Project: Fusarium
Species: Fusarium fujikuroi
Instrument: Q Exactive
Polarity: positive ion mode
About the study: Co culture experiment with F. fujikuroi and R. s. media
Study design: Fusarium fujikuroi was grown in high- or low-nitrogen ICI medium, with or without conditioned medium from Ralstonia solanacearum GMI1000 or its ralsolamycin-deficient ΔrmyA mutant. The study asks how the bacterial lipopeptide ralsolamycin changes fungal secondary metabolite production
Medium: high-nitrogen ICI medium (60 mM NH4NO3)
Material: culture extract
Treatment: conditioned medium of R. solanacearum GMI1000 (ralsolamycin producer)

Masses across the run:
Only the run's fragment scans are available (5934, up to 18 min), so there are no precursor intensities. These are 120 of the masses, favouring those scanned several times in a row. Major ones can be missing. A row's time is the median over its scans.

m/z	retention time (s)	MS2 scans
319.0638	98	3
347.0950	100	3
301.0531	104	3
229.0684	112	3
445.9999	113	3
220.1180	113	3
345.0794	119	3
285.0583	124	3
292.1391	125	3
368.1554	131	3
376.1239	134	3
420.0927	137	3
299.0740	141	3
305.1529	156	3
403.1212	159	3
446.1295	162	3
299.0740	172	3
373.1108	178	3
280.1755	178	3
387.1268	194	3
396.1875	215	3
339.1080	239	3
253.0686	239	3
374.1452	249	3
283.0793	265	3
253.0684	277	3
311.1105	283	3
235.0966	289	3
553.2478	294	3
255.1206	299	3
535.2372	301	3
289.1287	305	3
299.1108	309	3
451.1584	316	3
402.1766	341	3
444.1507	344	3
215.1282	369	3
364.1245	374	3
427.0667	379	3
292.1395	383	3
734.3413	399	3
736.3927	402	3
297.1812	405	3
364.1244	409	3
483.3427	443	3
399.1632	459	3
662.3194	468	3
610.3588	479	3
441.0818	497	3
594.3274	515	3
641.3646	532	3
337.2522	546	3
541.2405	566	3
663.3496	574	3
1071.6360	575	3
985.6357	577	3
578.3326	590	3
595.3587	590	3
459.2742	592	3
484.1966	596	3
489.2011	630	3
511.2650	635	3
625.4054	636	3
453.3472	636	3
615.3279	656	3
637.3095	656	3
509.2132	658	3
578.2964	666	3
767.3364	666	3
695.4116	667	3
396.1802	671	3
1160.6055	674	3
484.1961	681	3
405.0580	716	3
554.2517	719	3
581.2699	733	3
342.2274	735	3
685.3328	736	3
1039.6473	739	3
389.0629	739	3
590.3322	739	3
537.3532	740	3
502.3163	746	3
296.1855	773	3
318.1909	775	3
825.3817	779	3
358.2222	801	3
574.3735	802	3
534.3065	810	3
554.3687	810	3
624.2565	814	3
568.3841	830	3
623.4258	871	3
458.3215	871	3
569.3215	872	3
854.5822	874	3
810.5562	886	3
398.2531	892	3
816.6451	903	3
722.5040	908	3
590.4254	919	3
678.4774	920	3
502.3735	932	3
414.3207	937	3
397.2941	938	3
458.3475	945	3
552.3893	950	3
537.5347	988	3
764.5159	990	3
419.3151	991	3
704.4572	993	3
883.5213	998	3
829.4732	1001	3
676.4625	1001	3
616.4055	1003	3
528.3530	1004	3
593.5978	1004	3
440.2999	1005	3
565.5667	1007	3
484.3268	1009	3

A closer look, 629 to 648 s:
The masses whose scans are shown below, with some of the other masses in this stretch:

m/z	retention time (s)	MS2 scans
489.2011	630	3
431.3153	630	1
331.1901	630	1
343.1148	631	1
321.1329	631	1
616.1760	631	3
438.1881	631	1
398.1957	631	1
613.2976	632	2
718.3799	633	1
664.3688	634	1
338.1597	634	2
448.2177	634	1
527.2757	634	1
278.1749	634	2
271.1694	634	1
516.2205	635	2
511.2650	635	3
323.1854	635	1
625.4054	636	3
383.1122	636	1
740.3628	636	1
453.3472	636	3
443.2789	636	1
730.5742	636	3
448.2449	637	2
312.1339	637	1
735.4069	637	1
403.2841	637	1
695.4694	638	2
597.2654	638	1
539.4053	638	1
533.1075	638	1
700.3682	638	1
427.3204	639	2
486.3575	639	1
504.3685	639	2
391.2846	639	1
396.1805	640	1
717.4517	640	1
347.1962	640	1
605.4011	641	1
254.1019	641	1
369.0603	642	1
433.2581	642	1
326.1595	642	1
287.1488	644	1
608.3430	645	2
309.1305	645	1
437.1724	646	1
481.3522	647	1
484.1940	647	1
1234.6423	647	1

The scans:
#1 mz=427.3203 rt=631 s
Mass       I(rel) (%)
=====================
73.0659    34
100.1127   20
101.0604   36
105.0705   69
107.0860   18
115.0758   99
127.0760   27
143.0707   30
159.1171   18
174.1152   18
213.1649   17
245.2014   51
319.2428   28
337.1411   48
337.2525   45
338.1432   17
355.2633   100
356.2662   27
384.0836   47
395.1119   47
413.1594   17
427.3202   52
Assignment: Ion formula probably C28H43O3+. This ion alone may not settle the call.
Assigned peaks: 73.0659 C4H9O+; 101.0604 C5H9O2+; 105.0705 C8H9+; 107.0860 C8H11+; 115.0758 C6H11O2+; 127.0760 C7H11O2+; 159.1171 C12H15+; 213.1649 C16H21+; 337.2525 C24H33O+ (C4H10O2 lost); 355.2633 C24H35O2+ (C4H8O lost); 427.3202 precursor

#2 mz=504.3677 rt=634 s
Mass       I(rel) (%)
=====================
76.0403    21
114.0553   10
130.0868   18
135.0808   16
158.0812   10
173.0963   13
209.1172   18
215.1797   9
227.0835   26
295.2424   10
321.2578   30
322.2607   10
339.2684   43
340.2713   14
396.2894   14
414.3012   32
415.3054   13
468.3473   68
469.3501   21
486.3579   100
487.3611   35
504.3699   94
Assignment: Composition C30H50NO5+; not identified further.
Assigned peaks: 76.0403 C2H6NO2+; 114.0553 C5H8NO2+; 130.0868 C6H12NO2+; 135.0808 C9H11O+; 158.0812 C7H12NO3+; 173.0963 C12H13O+; 209.1172 C12H17O3+; 215.1797 C16H23+; 295.2424 C22H31+; 339.2684 C24H35O+; 396.2894 C23H40O5+•; 414.3012 C26H40NO3+ (C4H10O2 lost); 468.3473 C30H46NO3+ (2 H2O lost); 486.3579 C30H48NO4+ (H2O lost); 504.3699 precursor

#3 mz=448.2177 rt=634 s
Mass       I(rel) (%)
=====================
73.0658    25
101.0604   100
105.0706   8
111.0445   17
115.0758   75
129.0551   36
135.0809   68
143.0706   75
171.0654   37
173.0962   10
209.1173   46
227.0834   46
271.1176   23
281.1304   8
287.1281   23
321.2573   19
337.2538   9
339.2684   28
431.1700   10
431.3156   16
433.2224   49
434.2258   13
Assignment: Likely formula C20H30O10 ([M+NH4]+, ion C20H34NO10+). Likely class: Carboxylic acids and derivatives.
Assigned peaks: 73.0658 C4H9O+; 101.0604 C5H9O2+; 105.0706 C8H9+; 111.0445 C6H7O2+; 115.0758 C6H11O2+; 129.0551 C6H9O3+; 135.0809 C9H11O+; 171.0654 C8H11O4+; 173.0962 C12H13O+; 209.1173 C12H17O3+; 271.1176 C13H19O6+; 287.1281 C17H19O4+

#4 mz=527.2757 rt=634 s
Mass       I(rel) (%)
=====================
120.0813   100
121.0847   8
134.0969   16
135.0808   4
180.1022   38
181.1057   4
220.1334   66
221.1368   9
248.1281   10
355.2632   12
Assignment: By mass alone: 134.0969 C9H12N+, 120.0813 C8H10N+.

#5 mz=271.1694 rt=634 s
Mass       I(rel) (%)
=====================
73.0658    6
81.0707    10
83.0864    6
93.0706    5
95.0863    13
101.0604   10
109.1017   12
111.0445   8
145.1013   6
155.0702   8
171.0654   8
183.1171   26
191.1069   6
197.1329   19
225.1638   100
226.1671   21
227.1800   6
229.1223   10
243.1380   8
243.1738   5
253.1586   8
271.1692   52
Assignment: Composition C18H23O2+; not identified further.
Assigned peaks: 73.0658 C4H9O+; 81.0707 C6H9+; 83.0864 C6H11+; 93.0706 C7H9+; 95.0863 C7H11+; 101.0604 C5H9O2+; 109.1017 C8H13+; 111.0445 C6H7O2+; 145.1013 C11H13+; 183.1171 C14H15+ (C4H8O2 lost); 191.1069 C12H15O2+ (C6H8 lost); 197.1329 C15H17+ (C3H6O2 lost); 225.1638 C17H21+ (CH2O2 lost); 227.1800 C17H23+ (CO2 lost); 229.1223 C15H17O2+ (C3H6 lost); 243.1380 C16H19O2+ (C2H4 lost); 253.1586 C18H21O+ (H2O lost); 271.1692 precursor

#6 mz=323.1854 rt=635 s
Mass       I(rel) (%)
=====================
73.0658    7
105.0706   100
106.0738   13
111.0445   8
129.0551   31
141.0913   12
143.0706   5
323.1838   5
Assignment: Likely formula C18H26O5 ([M+H]+, ion C18H27O5+).
Assigned peaks: 73.0658 C4H9O+; 105.0706 C8H9+; 111.0445 C6H7O2+; 129.0551 C6H9O3+; 141.0913 C8H13O2+; 323.1838 precursor

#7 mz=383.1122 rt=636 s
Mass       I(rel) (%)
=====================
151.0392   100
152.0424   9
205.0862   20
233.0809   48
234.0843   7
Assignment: Likely formula C21H18O7 ([M+H]+, ion C21H19O7+).
Ranked candidates: mitorubrin, CC=CC1=CC2=CC(=O)C(C)(OC(=O)c3c(C)cc(O)cc3O)C(=O)C2=CO1 as [M+H]+: 32%; Talaraculone F, Cc1cc(O)cc(O)c1C(=O)OC1C2=COC(C=CCO)=CC2=CC(=O)C1(C)O as [M+H-H2O]+: 6%; Purpurquinone C, CC=CC1=CC2=CC(=O)C(C)(OC(=O)c3c(C)cc(O)cc3O)C(=O)C2(O)CO1 as [M+H-H2O]+: 5%; none of these: 57%
Assigned peaks: 151.0392 C8H7O3+; 205.0862 C12H13O3+; 233.0809 C13H13O4+

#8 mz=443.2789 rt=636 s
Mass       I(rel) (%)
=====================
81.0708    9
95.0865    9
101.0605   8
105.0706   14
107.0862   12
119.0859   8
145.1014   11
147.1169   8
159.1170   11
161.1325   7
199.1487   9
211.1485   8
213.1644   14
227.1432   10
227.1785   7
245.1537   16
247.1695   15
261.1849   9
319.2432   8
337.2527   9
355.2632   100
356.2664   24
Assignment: Ion formula probably C27H39O5+.
Assigned peaks: 81.0708 C6H9+; 95.0865 C7H11+; 101.0605 C5H9O2+; 105.0706 C8H9+; 107.0862 C8H11+; 119.0859 C9H11+; 145.1014 C11H13+; 147.1169 C11H15+; 159.1170 C12H15+; 161.1325 C12H17+; 199.1487 C15H19+; 211.1485 C16H19+; 213.1644 C16H21+; 227.1432 C16H19O+; 245.1537 C16H21O2+; 247.1695 C16H23O2+; 261.1849 C17H25O2+; 319.2432 C24H31+; 337.2527 C24H33O+; 355.2632 C24H35O2+ (C3H4O3 lost)

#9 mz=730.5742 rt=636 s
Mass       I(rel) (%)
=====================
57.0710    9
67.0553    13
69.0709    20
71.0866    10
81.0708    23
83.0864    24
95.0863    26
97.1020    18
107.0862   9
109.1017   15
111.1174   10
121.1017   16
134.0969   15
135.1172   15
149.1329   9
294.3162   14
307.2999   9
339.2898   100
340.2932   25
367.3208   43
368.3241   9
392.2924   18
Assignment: Composition C41H81NO7P+; not identified further.
Assigned peaks: 57.0710 C4H9+; 67.0553 C5H7+; 69.0709 C5H9+; 71.0866 C5H11+; 81.0708 C6H9+; 83.0864 C6H11+; 95.0863 C7H11+; 97.1020 C7H13+; 107.0862 C8H11+; 109.1017 C8H13+; 111.1174 C8H15+; 121.1017 C9H13+; 134.0969 C9H12N+; 135.1172 C10H15+; 149.1329 C11H17+; 294.3162 C20H40N+; 307.2999 C21H39O+; 339.2898 C21H39O3+; 367.3208 C23H43O3+; 392.2924 C20H43NO4P+

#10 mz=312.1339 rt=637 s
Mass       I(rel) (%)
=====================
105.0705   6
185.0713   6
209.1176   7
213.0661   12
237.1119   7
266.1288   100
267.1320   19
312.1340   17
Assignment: Likely formula C17H17N3O3 ([M+H]+, ion C17H18N3O3+).
Ranked candidates for C17H17N3O3 [M+H]+: CC(C)C(NC(=O)c1cc2c(cn1)[nH]c1ccccc12)C(=O)O: 31%; CC(C)C(NC(=O)c1nccc2c1[nH]c1ccccc12)C(=O)O (in silico): 9%; none of these: 60%
Assigned peaks: 105.0705 C8H9+; 185.0713 C11H9N2O+; 213.0661 C12H9N2O2+ (C5H9NO lost); 266.1288 C16H16N3O+ (CH2O2 lost); 312.1340 precursor

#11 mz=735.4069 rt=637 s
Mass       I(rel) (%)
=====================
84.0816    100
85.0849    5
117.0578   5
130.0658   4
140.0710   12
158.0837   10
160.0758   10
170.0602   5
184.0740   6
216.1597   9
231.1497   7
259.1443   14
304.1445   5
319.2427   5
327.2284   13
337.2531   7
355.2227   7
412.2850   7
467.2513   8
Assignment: By mass alone: 140.0710 C7H10NO2+, 84.0816 C5H10N+.

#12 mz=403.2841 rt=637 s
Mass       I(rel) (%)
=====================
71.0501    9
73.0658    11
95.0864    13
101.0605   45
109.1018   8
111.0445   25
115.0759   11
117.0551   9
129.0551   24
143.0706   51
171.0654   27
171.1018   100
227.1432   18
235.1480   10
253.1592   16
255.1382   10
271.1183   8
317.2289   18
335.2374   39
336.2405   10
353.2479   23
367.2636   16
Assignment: Ion formula probably C25H39O4+.
Assigned peaks: 71.0501 C4H7O+; 73.0658 C4H9O+; 95.0864 C7H11+; 101.0605 C5H9O2+; 109.1018 C8H13+; 111.0445 C6H7O2+; 115.0759 C6H11O2+; 117.0551 C5H9O3+; 129.0551 C6H9O3+; 171.0654 C8H11O4+; 171.1018 C9H15O3+; 227.1432 C16H19O+; 335.2374 C24H31O+; 353.2479 C24H33O2+; 367.2636 C25H35O2+ (2 H2O lost)

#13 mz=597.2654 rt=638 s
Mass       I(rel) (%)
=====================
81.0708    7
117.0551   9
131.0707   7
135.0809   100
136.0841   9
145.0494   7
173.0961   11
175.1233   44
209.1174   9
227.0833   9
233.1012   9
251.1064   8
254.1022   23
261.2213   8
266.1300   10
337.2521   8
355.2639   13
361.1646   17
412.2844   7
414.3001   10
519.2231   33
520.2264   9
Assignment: By mass alone: 135.0809 C9H11O+, 131.0707 C6H11O3+, 117.0551 C5H9O3+, 81.0708 C6H9+.

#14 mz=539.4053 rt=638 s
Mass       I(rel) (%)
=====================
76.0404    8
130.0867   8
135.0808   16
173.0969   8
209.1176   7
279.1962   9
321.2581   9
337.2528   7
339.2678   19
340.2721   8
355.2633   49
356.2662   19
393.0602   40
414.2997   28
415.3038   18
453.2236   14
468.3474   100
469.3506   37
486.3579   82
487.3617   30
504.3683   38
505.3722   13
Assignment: Likely formula C30H51NO6 ([M+NH4]+, ion C30H55N2O6+). Likely class: Steroids and steroid derivatives.
Assigned peaks: 76.0404 C2H6NO2+; 130.0867 C6H12NO2+; 135.0808 C9H11O+; 173.0969 C12H13O+; 209.1176 C12H17O3+; 279.1962 C17H27O3+; 468.3474 C30H46NO3+; 486.3579 C30H48NO4+ (2 H2O + NH3 lost); 504.3683 C30H50NO5+ (H2O + NH3 lost)

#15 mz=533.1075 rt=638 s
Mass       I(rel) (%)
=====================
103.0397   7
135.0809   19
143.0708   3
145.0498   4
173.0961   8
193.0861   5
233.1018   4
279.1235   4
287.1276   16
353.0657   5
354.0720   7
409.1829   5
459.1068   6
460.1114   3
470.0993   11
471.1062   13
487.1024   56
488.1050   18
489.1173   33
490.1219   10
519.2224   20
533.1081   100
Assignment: Ion formula probably C28H21O11+.

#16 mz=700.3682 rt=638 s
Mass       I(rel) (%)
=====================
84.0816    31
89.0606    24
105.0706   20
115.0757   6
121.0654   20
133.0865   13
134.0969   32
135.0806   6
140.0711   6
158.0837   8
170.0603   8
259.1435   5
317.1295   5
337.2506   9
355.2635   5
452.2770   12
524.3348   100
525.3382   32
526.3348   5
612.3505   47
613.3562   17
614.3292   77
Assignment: Ion formula probably C39H50N5O7+. A better scan would help confirm this.

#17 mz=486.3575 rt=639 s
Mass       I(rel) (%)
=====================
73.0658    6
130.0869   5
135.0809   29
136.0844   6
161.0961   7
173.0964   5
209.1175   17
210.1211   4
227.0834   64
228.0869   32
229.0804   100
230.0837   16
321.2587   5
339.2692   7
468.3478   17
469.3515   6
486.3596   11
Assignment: Appears at about the same time as scan 14, and together they fit one molecule, C30H51NO6, as [M+NH4]+ there and [M+H-2H2O]+ here. So this ion is probably C30H48NO4+.

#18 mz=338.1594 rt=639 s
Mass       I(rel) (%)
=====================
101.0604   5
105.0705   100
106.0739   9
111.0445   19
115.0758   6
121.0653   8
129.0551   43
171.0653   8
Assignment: Likely formula C17H20O6 ([M+NH4]+, ion C17H24NO6+).
Assigned peaks: 101.0604 C5H9O2+; 105.0705 C8H9+; 111.0445 C6H7O2+; 115.0758 C6H11O2+; 121.0653 C8H9O+; 129.0551 C6H9O3+; 171.0653 C8H11O4+

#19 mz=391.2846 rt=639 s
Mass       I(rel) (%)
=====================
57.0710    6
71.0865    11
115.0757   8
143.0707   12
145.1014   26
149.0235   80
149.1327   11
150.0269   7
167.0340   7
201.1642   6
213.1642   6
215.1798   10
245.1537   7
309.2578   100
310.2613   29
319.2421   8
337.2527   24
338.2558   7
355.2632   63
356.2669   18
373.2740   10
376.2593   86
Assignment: 12-Ketolithocholic acid, CC(CCC(=O)O)C1CCC2C3CCC4CC(O)CCC4(C)C3CC(=O)C12C or a close isomer (C24H38O4, [M+H]+). Likely class: Steroids and steroid derivatives.
Ranked candidates for C24H38O4 [M+H]+: 12-Ketolithocholic acid, CC(CCC(=O)O)C1CCC2C3CCC4CC(O)CCC4(C)C3CC(=O)C12C: 38%; 7beta-Hydroxy-12-oxo-5beta-cholan-24-oic Acid, CC(CCC(=O)O)C1CCC2C3C(O)CC4CCCCC4(C)C3CC(=O)C12C: 3%; none of these: 59%
Assigned peaks: 57.0710 C4H9+; 71.0865 C5H11+; 115.0757 C6H11O2+; 145.1014 C11H13+; 149.0235 C8H5O3+; 149.1327 C11H17+; 167.0340 C8H7O4+; 201.1642 C15H21+; 213.1642 C16H21+; 215.1798 C16H23+; 245.1537 C16H21O2+; 309.2578 C23H33+; 319.2421 C24H31+; 337.2527 C24H33O+ (3 H2O lost); 355.2632 C24H35O2+ (2 H2O lost); 373.2740 C24H37O3+ (H2O lost)

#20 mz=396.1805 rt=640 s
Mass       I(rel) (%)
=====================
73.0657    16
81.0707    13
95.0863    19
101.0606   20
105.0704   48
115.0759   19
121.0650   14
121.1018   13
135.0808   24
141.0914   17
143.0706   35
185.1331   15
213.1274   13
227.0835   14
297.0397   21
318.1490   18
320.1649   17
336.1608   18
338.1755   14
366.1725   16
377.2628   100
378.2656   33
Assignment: Ion formula probably C23H26NO5+.
Assigned peaks: 73.0657 C4H9O+; 81.0707 C6H9+; 95.0863 C7H11+; 101.0606 C5H9O2+; 105.0704 C8H9+; 115.0759 C6H11O2+; 121.0650 C8H9O+; 121.1018 C9H13+; 135.0808 C9H11O+; 141.0914 C8H13O2+; 185.1331 C14H17+; 213.1274 C15H17O+; 318.1490 C21H20NO2+ (C2H6O3 lost); 320.1649 C21H22NO2+ (C2H4O3 lost); 336.1608 C21H22NO3+ (C2H4O2 lost); 338.1755 C21H24NO3+ (C2H2O2 lost); 366.1725 C22H24NO4+ (CH2O lost)

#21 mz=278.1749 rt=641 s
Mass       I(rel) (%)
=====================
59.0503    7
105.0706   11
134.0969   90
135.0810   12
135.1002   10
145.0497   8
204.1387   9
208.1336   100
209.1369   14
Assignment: Likely formula C16H23NO3 ([M+H]+, ion C16H24NO3+). Likely class: Carboxylic acids and derivatives.
Assigned peaks: 59.0503 C3H7O+; 105.0706 C8H9+; 134.0969 C9H12N+; 135.0810 C9H11O+; 204.1387 C13H18NO+ (C3H6O2 lost); 208.1336 C12H18NO2+ (C4H6O lost)

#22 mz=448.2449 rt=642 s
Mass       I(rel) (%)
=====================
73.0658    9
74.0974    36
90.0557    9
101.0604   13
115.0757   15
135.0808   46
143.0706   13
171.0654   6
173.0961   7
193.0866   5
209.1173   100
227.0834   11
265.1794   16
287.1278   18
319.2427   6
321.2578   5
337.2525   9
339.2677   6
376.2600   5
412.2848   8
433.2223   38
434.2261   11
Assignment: By mass alone: 135.0808 C9H11O+, 115.0757 C6H11O2+, 101.0604 C5H9O2+, 90.0557 C3H8NO2+.

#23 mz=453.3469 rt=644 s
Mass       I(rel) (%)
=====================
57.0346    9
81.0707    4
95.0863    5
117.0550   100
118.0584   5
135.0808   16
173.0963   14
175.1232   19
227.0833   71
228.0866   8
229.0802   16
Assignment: Ion formula probably C29H45N2O2+. A better scan would help confirm this.

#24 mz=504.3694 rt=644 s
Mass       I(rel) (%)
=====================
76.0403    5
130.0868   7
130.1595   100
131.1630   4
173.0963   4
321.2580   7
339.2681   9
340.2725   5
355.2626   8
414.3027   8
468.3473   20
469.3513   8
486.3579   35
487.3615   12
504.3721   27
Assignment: Appears at about the same time as scan 14, and together they fit one molecule, C30H51NO6, as [M+NH4]+ there and [M+H-H2O]+ here. So this ion is probably C30H50NO5+.
Assigned peaks: 76.0403 C2H6NO2+; 130.0868 C6H12NO2+; 130.1595 C8H20N+; 173.0963 C12H13O+; 339.2681 C24H35O+; 414.3027 C26H40NO3+ (C4H10O2 lost); 468.3473 C30H46NO3+ (2 H2O lost); 486.3579 C30H48NO4+ (H2O lost); 504.3721 precursor

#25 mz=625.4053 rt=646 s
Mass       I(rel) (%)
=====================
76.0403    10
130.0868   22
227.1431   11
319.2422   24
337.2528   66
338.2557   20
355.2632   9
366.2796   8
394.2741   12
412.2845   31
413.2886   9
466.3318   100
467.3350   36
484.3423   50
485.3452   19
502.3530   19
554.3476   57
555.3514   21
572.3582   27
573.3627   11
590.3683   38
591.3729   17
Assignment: Likely formula C33H53NO9 ([M+NH4]+, ion C33H57N2O9+).
Assigned peaks: 76.0403 C2H6NO2+; 130.0868 C6H12NO2+; 227.1431 C16H19O+; 319.2422 C24H31+; 337.2528 C24H33O+; 355.2632 C24H35O2+; 394.2741 C23H38O5+•; 412.2845 C23H40O6+•; 466.3318 C30H44NO3+; 484.3423 C30H46NO4+; 502.3530 C30H48NO5+; 554.3476 C33H48NO6+; 572.3582 C33H50NO7+ (2 H2O + NH3 lost); 590.3683 C33H52NO8+ (H2O + NH3 lost)

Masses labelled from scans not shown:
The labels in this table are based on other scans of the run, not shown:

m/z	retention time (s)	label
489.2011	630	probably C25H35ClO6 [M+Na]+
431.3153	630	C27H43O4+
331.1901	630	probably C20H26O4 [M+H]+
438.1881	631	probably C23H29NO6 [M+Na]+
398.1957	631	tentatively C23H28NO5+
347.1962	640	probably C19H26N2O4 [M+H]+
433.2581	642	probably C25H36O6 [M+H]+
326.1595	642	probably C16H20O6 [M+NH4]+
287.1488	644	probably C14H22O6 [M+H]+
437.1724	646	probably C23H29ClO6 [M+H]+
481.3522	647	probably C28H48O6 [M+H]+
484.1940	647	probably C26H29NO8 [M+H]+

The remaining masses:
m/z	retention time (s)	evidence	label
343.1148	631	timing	probably [M+Na]+ of the molecule that gives 338.1597 (C17H20O6)
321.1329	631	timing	probably [M+H]+ of the molecule that gives 338.1597 (C17H20O6)
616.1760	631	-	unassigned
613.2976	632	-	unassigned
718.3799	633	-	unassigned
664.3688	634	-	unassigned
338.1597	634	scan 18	probably C17H20O6 [M+NH4]+
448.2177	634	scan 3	probably C20H30O10 [M+NH4]+
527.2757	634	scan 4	unassigned
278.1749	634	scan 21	probably C16H23NO3 [M+H]+
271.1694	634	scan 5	C18H23O2+
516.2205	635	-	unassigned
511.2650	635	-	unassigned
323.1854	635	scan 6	probably C18H26O5 [M+H]+
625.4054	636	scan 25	probably C33H53NO9 [M+NH4]+
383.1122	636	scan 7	probably C21H18O7 [M+H]+
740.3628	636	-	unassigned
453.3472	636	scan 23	tentatively C29H45N2O2+
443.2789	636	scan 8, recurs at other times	tentatively C27H39O5+ (perhaps background, or a peak's tail)
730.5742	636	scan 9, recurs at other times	C41H81NO7P+ (perhaps background, or a peak's tail)
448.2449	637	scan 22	unassigned
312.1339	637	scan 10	probably C17H17N3O3 [M+H]+
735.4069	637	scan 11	unassigned
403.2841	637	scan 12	tentatively C25H39O4+
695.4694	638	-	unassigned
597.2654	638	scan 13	unassigned
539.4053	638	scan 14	probably C30H51NO6 [M+NH4]+
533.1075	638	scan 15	tentatively C28H21O11+
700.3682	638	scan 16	tentatively C39H50N5O7+
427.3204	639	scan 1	tentatively C28H43O3+
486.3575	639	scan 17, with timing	probably [M+H-2H2O]+ of the molecule that gives 539.4053 (C30H51NO6)
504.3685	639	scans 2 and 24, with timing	probably [M+H-H2O]+ of the molecule that gives 539.4053 (C30H51NO6)
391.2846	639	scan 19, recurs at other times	12-Ketolithocholic acid or an isomer, C24H38O4 [M+H]+ (perhaps background, or a peak's tail)
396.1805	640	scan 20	tentatively C23H26NO5+
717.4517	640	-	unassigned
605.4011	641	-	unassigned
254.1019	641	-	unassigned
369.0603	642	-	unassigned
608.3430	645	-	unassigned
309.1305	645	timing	probably [M+Na]+ of the molecule that gives 287.1488 (C14H22O6)
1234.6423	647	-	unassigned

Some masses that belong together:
- At 634 s, 3 masses probably come from one molecule, C17H20O6: 338.1597 [M+NH4]+, 321.1329 [M+H]+ and 343.1148 [M+Na]+.
- At 638 s, 3 masses probably come from one molecule, C30H51NO6: 539.4053 [M+NH4]+, 504.3685 [M+H-H2O]+ and 486.3575 [M+H-2H2O]+.
- At 644 s, 2 masses probably come from one molecule, C14H22O6: 287.1488 [M+H]+ and 309.1305 [M+Na]+.